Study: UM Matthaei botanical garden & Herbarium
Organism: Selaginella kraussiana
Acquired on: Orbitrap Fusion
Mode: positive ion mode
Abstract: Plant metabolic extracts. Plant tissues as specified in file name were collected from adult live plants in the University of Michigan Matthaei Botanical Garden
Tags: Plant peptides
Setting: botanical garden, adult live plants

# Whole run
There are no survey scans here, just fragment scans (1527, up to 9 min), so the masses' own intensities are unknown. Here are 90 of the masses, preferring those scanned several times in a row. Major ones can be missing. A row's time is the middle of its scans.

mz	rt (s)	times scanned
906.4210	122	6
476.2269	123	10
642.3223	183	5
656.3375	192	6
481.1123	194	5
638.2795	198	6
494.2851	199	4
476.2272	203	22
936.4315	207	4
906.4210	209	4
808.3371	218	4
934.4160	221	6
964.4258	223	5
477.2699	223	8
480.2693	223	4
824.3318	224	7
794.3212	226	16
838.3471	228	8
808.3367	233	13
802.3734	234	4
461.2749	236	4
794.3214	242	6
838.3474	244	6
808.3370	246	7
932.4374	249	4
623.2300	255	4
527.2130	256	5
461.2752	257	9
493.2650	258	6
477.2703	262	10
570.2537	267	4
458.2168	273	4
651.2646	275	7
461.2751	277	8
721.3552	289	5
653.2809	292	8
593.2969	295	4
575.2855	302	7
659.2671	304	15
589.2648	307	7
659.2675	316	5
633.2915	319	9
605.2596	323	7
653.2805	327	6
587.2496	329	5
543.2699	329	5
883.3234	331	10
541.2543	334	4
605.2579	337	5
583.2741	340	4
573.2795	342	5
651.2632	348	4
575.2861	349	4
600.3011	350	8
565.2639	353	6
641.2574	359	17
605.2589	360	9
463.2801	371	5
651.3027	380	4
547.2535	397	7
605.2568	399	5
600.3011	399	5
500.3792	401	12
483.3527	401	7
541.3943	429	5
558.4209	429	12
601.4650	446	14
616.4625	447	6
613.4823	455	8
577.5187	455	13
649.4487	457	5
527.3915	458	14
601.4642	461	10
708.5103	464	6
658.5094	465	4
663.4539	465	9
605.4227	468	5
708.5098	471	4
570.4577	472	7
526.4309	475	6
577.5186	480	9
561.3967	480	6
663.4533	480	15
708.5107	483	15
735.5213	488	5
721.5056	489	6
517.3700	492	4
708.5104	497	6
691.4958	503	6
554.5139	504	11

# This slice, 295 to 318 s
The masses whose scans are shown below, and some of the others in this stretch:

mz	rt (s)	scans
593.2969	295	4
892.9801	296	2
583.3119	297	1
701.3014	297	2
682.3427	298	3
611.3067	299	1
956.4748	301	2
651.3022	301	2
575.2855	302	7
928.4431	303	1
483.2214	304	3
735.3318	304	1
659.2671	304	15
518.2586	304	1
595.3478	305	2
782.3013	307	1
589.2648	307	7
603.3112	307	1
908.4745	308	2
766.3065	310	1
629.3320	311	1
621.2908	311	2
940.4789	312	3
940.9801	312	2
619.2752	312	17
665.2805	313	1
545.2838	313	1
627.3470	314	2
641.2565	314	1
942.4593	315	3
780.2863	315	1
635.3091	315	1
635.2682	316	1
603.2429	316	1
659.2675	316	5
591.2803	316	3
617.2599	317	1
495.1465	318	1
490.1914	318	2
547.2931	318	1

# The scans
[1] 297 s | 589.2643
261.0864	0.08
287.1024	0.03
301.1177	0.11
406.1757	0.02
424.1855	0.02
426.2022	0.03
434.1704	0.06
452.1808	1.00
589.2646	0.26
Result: Likely formula C32H36N4O7 ([M+H]+, ion C32H37N4O7+). (p = 0.83).
Fragment ions:
- 261.0864 C13H13N2O4+
- 301.1177 C16H17N2O4+
- 434.1704 C24H24N3O5+ (C8H13NO2 lost)
- 452.1808 C24H26N3O6+ (C8H11NO lost)
- 589.2646 C32H37N4O7+ precursor

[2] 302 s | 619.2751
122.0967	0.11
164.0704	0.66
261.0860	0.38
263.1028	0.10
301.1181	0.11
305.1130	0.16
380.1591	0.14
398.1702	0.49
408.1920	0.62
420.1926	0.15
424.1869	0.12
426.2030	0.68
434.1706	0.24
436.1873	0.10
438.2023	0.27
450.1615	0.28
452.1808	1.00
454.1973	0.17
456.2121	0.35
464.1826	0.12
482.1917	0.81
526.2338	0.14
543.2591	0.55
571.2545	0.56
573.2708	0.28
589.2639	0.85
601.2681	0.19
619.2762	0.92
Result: Ion formula probably C33H39N4O8+. This scan alone may not settle the call. (p = 0.74).
Fragment ions:
- 122.0967 C8H12N+
- 164.0704 C9H10NO2+
- 261.0860 C13H13N2O4+
- 263.1028 C13H15N2O4+
- 301.1181 C16H17N2O4+
- 305.1130 C15H17N2O5+
- 380.1591 C21H22N3O4+
- 398.1702 C21H24N3O5+
- 408.1920 C23H26N3O4+
- 420.1926 C24H26N3O4+ (C9H13NO4 lost)
- 424.1869 C23H26N3O5+ (C10H13NO3 lost)
- 426.2030 C23H28N3O5+ (C10H11NO3 lost)
- 434.1706 C24H24N3O5+ (C9H15NO3 lost)
- 436.1873 C24H26N3O5+ (C9H13NO3 lost)
- 438.2023 C24H28N3O5+ (C9H11NO3 lost)
- 452.1808 C24H26N3O6+ (C9H13NO2 lost)
- 454.1973 C24H28N3O6+ (C9H11NO2 lost)
- 456.2121 C24H30N3O6+ (C9H9NO2 lost)
- 464.1826 C25H26N3O6+ (C8H13NO2 lost)
- 482.1917 C25H28N3O7+ (C8H11NO lost)
- 526.2338 C31H32N3O5+ (C2H7NO3 lost)
- 543.2591 C31H35N4O5+ (C2H4O3 lost)
- 571.2545 C32H35N4O6+ (CH4O2 lost)
- 573.2708 C32H37N4O6+ (CH2O2 lost)
- 589.2639 C32H37N4O7+ (CH2O lost)
- 601.2681 C33H37N4O7+ (H2O lost)
- 619.2762 C33H39N4O8+ precursor

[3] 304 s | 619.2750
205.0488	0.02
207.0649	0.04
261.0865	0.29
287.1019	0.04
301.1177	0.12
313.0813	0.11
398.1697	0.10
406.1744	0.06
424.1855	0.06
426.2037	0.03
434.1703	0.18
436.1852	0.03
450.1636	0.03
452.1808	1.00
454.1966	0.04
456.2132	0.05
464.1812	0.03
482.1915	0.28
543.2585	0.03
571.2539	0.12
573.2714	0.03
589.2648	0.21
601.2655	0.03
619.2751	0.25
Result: Mass differences fit CH2O to 589.2648. Tentative formulas, best first: C33H39N4O8+ 0.09.

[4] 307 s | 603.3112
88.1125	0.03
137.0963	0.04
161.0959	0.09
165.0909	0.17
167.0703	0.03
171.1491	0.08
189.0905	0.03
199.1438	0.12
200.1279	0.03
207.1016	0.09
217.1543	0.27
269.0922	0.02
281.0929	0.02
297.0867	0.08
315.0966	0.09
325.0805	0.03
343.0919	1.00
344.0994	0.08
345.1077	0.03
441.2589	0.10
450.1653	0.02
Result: Tentative formulas, best first: C28H47N2O12+ 0.17.

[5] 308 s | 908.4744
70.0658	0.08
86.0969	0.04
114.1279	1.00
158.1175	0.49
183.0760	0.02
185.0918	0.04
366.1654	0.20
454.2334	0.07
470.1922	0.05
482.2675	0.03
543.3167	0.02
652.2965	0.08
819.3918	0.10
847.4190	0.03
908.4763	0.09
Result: Ion formula probably C47H71O17+. What was isolated is the M+1 isotope of that ion.

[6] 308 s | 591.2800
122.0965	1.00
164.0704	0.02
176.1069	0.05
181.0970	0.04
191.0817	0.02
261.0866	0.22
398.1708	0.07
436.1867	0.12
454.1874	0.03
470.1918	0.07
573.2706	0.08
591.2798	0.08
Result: The ion is C32H39N4O7+. (p = 0.95).
Fragment ions:
- 122.0965 C8H12N+
- 176.1069 C11H14NO+
- 261.0866 C13H13N2O4+
- 398.1708 C21H24N3O5+ (C11H15NO2 lost)
- 436.1867 C24H26N3O5+ (C8H13NO2 lost)
- 470.1918 C24H28N3O7+ (C8H11N lost)
- 573.2706 C32H37N4O6+ (H2O lost)
- 591.2798 C32H39N4O7+ precursor

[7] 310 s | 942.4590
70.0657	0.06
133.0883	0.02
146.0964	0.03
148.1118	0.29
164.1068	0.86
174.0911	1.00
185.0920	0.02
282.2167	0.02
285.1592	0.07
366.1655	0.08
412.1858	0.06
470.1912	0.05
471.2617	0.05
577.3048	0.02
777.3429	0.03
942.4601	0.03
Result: Fragments with one fitting formula: 148.1118 C10H14N+, 70.0657 C4H8N+.

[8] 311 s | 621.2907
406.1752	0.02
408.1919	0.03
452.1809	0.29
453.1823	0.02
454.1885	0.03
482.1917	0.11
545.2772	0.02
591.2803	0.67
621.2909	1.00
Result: Likely formula C32H44O12 ([M+H]+, ion C32H45O12+). (p = 0.88). Class: Steroids and steroid derivatives. This scan alone may not settle the call.
Fragment ions:
- 591.2803 C31H43O11+ (CH2O lost)
- 621.2909 C32H45O12+ precursor
Chance of each structure for C32H44O12 [M+H]+:
- Lanceotoxin A, CC(=O)OC12CCC3C(CCC4(C)C(c5ccc(=O)oc5)CCC34O)C1(C=O)CCC(OC(=O)C(O)C(O)C(O)C(C)O)C2 (0.08)
- CC(=O)OC1C(O)C(CO)OC(OC2CCC3(C=O)C4CCC5(C)C(c6ccc(=O)oc6)CCC5(O)C4CCC3(O)C2)C1O (in silico) (0.05)
- none of these (0.87)

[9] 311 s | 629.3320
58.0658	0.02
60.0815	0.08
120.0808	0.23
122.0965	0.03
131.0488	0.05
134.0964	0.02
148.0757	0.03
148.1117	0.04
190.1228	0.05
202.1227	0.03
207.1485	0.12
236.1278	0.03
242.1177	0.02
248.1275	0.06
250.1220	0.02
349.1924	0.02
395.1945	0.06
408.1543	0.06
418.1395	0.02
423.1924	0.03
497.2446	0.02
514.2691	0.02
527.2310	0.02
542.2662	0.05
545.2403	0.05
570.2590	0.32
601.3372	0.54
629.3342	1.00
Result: Ion formula probably C36H45N4O6+. (p = 0.51).
Fragment ions:
- 58.0658 C3H8N+
- 60.0815 C3H10N+
- 120.0808 C8H10N+
- 122.0965 C8H12N+
- 131.0488 C9H7O+
- 148.0757 C9H10NO+
- 148.1117 C10H14N+
- 190.1228 C12H16NO+
- 202.1227 C13H16NO+
- 207.1485 C12H19N2O+
- 236.1278 C13H18NO3+
- 248.1275 C14H18NO3+
- 395.1945 C18H27N4O6+
- 408.1543 C22H22N3O5+
- 418.1395 C23H20N3O5+
- 423.1924 C24H27N2O5+
- 497.2446 C31H33N2O4+ (C5H12N2O2 lost)
- 514.2691 C31H36N3O4+ (C5H9NO2 lost)
- 542.2662 C32H36N3O5+ (C4H9NO lost)
- 545.2403 C30H33N4O6+ (C6H12 lost)
- 570.2590 C33H36N3O6+ (C3H9N lost)
- 601.3372 C35H45N4O5+ (CO lost)
- 629.3342 C36H45N4O6+ precursor

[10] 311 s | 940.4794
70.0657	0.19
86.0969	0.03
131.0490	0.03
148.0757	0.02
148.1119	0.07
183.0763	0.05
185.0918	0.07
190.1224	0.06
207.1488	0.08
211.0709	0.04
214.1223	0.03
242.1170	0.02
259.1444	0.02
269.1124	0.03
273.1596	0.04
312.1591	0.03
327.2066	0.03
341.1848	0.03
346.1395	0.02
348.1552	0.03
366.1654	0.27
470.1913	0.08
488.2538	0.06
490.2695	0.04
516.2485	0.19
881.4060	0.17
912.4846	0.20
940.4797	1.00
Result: Mass differences fit CO to 912.4846, C3H9N to 881.4060. Fragments with one fitting formula: 148.1119 C10H14N+, 86.0969 C5H12N+, 70.0657 C4H8N+. Commonly read as 70.0657 (proline immonium), though other structures fit.

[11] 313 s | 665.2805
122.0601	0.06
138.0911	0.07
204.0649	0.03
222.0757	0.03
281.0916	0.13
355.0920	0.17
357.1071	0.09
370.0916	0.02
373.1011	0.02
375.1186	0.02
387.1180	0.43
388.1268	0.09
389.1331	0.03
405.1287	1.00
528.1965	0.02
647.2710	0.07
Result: Ion formula probably C33H45O14+. This ion alone may not settle the call. Much of the strong signal is not assigned to this ion.

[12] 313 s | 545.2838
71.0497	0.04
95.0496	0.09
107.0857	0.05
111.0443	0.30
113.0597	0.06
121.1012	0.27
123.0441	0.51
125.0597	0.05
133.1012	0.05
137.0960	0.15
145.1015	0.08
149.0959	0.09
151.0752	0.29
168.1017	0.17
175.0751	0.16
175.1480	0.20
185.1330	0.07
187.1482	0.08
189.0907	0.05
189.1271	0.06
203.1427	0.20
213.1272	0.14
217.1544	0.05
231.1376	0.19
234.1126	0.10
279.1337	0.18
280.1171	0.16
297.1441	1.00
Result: Fragments with one fitting formula: 145.1015 C11H13+, 123.0441 C7H7O2+, 121.1012 C9H13+, 111.0443 C6H7O2+, 107.0857 C8H11+, 95.0496 C6H7O+.

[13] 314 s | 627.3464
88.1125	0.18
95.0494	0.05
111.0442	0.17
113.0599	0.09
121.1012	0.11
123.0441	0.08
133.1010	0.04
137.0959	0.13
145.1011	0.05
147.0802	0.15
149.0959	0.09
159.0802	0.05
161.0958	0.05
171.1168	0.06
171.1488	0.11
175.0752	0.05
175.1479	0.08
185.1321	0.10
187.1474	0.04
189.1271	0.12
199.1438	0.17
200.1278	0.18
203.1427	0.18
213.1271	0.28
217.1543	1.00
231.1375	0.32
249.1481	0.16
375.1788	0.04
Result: Fragments with one fitting formula: 171.1168 C13H15+, 121.1012 C9H13+, 113.0599 C6H9O2+, 111.0442 C6H7O2+, 95.0494 C6H7O+, 88.1125 C5H14N+.

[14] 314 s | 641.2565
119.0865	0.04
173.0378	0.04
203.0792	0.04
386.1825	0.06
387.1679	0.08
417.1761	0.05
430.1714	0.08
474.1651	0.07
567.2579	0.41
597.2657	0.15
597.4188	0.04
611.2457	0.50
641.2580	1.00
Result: Ion formula probably C32H42NaO12+. This scan alone may not settle the call. (p = 0.73).
Fragment ions:
- 119.0865 C9H11+
- 417.1761 C19H29O10+
- 567.2579 C30H40NaO9+ (C2H2O3 lost)
- 597.2657 C31H42NaO10+ (CO2 lost)
- 611.2457 C31H40NaO11+ (CH2O lost)
- 641.2580 C32H42NaO12+ precursor

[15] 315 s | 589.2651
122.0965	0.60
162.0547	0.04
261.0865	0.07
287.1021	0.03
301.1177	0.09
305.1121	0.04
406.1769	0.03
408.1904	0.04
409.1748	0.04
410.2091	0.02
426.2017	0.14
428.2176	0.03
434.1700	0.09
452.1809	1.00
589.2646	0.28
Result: Likely formula C32H36N4O7 ([M+H]+, ion C32H37N4O7+). (p = 0.79).
Fragment ions:
- 122.0965 C8H12N+
- 162.0547 C9H8NO2+
- 261.0865 C13H13N2O4+
- 301.1177 C16H17N2O4+
- 426.2017 C23H28N3O5+ (C9H9NO2 lost)
- 434.1700 C24H24N3O5+ (C8H13NO2 lost)
- 452.1809 C24H26N3O6+ (C8H11NO lost)
- 589.2646 C32H37N4O7+ precursor

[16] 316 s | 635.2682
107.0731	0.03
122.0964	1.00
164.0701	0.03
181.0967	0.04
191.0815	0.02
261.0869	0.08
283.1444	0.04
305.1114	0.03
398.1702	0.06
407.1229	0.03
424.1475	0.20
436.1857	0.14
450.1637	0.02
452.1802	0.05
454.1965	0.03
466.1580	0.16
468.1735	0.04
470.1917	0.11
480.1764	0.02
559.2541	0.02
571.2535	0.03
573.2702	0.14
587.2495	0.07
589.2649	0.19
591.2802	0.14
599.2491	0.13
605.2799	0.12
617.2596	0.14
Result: Ion formula probably C30H44NaO13+. This ion alone may not settle the call.

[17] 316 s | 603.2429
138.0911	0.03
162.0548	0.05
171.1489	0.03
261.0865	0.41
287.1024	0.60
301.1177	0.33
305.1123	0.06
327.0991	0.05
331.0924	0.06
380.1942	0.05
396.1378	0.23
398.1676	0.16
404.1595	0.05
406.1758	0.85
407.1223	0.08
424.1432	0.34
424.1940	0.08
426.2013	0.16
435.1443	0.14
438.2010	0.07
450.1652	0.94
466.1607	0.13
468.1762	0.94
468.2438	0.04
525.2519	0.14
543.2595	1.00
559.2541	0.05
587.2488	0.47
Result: Ion formula probably C29H40NaO12+. This scan alone may not settle the call. (p = 0.57).
Fragment ions:
- 396.1378 C17H25NaO9+•
- 406.1758 C23H27NaO5+•
- 426.2013 C23H31NaO6+•
- 559.2541 C28H40NaO10+ (CO2 lost)

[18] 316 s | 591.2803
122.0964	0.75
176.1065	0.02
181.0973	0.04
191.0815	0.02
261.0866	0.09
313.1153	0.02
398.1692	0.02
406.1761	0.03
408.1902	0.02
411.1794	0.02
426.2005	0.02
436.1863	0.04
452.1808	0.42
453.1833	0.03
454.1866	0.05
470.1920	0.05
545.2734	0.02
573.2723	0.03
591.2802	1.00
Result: The ion is C32H39N4O7+. (p = 0.95).
Fragment ions:
- 122.0964 C8H12N+
- 181.0973 C9H13N2O2+
- 261.0866 C13H13N2O4+
- 406.1761 C23H24N3O4+ (C9H15NO3 lost)
- 436.1863 C24H26N3O5+ (C8H13NO2 lost)
- 452.1808 C24H26N3O6+ (C8H13NO lost)
- 470.1920 C24H28N3O7+ (C8H11N lost)
- 591.2802 C32H39N4O7+ precursor

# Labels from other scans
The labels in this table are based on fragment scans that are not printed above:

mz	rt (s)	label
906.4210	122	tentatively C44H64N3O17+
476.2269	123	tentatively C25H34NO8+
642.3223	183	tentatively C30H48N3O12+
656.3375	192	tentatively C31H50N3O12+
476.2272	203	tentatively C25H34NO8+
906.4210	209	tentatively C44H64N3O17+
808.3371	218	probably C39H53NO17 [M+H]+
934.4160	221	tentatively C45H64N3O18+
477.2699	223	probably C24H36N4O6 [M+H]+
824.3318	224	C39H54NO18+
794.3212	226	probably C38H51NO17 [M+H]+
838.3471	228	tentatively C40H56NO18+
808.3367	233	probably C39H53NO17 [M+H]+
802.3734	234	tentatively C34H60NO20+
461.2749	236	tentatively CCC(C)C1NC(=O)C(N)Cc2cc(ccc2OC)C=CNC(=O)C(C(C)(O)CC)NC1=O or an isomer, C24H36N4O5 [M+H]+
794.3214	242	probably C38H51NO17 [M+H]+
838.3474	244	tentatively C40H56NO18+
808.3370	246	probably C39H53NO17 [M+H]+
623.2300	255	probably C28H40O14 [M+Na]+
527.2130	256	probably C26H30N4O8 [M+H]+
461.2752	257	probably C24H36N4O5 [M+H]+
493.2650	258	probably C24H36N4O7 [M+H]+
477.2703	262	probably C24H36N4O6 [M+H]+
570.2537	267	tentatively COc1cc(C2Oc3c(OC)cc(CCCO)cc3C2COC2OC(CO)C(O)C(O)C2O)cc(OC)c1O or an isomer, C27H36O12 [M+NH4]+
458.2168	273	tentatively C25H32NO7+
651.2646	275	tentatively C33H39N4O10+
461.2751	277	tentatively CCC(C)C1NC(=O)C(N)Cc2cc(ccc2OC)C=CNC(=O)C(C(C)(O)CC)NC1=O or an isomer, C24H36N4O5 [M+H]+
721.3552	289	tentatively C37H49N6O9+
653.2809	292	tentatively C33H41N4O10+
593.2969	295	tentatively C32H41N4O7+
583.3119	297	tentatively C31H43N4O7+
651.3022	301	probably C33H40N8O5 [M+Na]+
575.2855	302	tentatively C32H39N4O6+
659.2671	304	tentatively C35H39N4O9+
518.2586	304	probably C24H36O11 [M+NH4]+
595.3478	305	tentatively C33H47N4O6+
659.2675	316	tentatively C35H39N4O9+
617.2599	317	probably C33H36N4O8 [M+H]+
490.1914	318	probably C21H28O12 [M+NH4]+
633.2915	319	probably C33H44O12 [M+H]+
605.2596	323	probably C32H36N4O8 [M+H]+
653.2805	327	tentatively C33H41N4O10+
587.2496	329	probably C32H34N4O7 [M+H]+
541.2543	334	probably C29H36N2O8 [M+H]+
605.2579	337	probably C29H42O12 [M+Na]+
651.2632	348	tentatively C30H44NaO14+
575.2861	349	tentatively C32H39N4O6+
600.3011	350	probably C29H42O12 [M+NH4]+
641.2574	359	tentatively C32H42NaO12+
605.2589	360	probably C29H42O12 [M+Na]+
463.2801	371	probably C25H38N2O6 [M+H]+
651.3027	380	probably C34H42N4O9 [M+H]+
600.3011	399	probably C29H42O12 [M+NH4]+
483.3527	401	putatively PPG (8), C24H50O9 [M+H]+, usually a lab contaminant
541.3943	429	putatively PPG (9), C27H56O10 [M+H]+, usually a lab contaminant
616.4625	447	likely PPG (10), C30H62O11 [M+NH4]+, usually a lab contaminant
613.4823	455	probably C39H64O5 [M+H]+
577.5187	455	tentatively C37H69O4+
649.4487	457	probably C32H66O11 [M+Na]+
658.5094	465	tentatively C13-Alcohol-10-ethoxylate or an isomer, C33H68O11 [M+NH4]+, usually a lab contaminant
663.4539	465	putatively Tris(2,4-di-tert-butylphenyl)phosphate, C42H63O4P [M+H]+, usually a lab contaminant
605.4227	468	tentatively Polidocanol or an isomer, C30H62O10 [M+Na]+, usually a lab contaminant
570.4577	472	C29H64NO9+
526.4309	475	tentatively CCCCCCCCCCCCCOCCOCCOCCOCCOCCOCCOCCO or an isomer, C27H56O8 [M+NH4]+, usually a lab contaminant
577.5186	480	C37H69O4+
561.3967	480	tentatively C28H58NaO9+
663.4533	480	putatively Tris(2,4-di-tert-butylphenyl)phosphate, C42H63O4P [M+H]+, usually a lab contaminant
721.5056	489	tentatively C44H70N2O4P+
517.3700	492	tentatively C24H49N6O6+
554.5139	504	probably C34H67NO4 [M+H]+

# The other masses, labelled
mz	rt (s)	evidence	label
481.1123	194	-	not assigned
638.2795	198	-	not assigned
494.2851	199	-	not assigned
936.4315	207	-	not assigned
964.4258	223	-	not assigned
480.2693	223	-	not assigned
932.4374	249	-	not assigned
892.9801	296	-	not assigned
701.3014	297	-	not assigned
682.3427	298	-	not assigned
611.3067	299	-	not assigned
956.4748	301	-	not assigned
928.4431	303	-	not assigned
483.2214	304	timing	probably [M+H-H2O]+ of the molecule that gives 518.2586 (C24H36O11)
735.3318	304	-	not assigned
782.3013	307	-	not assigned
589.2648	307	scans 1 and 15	probably C32H36N4O7 [M+H]+
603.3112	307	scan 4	not assigned
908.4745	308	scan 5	perhaps an isotope peak of C47H71O17+
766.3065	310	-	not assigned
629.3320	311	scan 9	tentatively C36H45N4O6+
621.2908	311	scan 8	probably C32H44O12 [M+H]+
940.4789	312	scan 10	not assigned
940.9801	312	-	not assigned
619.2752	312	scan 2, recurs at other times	tentatively C33H39N4O8+ (perhaps background, or a peak's tail)
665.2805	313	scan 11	tentatively C33H45O14+ (the spectrum may be mixed)
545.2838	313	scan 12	not assigned
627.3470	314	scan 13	not assigned
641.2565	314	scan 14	tentatively C32H42NaO12+
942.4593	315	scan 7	not assigned
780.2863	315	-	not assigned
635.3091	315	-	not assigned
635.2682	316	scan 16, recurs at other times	tentatively C30H44NaO13+ (perhaps background, or a peak's tail)
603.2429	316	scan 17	tentatively C29H40NaO12+
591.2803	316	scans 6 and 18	C32H39N4O7+
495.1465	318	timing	probably [M+Na]+ of the molecule that gives 490.1914 (C21H28O12)
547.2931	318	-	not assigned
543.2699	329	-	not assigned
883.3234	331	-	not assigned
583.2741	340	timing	probably [M+H]+ of the molecule that gives 605.2579 (C29H42O12)
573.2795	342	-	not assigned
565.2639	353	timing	probably [M+H-H2O]+ of the molecule that gives 600.3011 (C29H42O12)
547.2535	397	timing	probably [M+H-2H2O]+ of the molecule that gives 600.3011 (C29H42O12)
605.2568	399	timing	probably [M+Na]+ of the molecule that gives 600.3011 (C29H42O12)
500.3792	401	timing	probably [M+NH4]+ of the molecule that gives 483.3527 (putatively PPG (8)), usually a lab contaminant
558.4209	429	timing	probably [M+NH4]+ of the molecule that gives 541.3943 (putatively PPG (9)), usually a lab contaminant
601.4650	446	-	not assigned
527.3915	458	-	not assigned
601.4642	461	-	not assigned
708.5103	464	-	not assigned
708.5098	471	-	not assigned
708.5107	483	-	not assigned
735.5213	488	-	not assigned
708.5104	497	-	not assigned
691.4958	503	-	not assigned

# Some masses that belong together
- At 304 s, 2 masses probably come from one molecule, C24H36O11: 518.2586 [M+NH4]+ and 483.2214 [M+H-H2O]+.
- At 318 s, 2 masses probably come from one molecule, C21H28O12: 490.1914 [M+NH4]+ and 495.1465 [M+Na]+.
- At 337 s, 2 masses probably come from one molecule, C29H42O12: 605.2579 [M+Na]+ and 583.2741 [M+H]+.
- At 350 s, 2 masses probably come from one molecule, C29H42O12: 600.3011 [M+NH4]+ and 565.2639 [M+H-H2O]+.
- At 399 s, 3 masses probably come from one molecule, C29H42O12: 600.3011 [M+NH4]+, 605.2568 [M+Na]+ and 547.2535 [M+H-2H2O]+.
- At 401 s, 2 masses probably come from one molecule, putatively PPG (8) (C24H50O9), usually a lab contaminant: 483.3527 [M+H]+ and 500.3792 [M+NH4]+.
- At 429 s, 2 masses probably come from one molecule, putatively PPG (9) (C27H56O10), usually a lab contaminant: 541.3943 [M+H]+ and 558.4209 [M+NH4]+.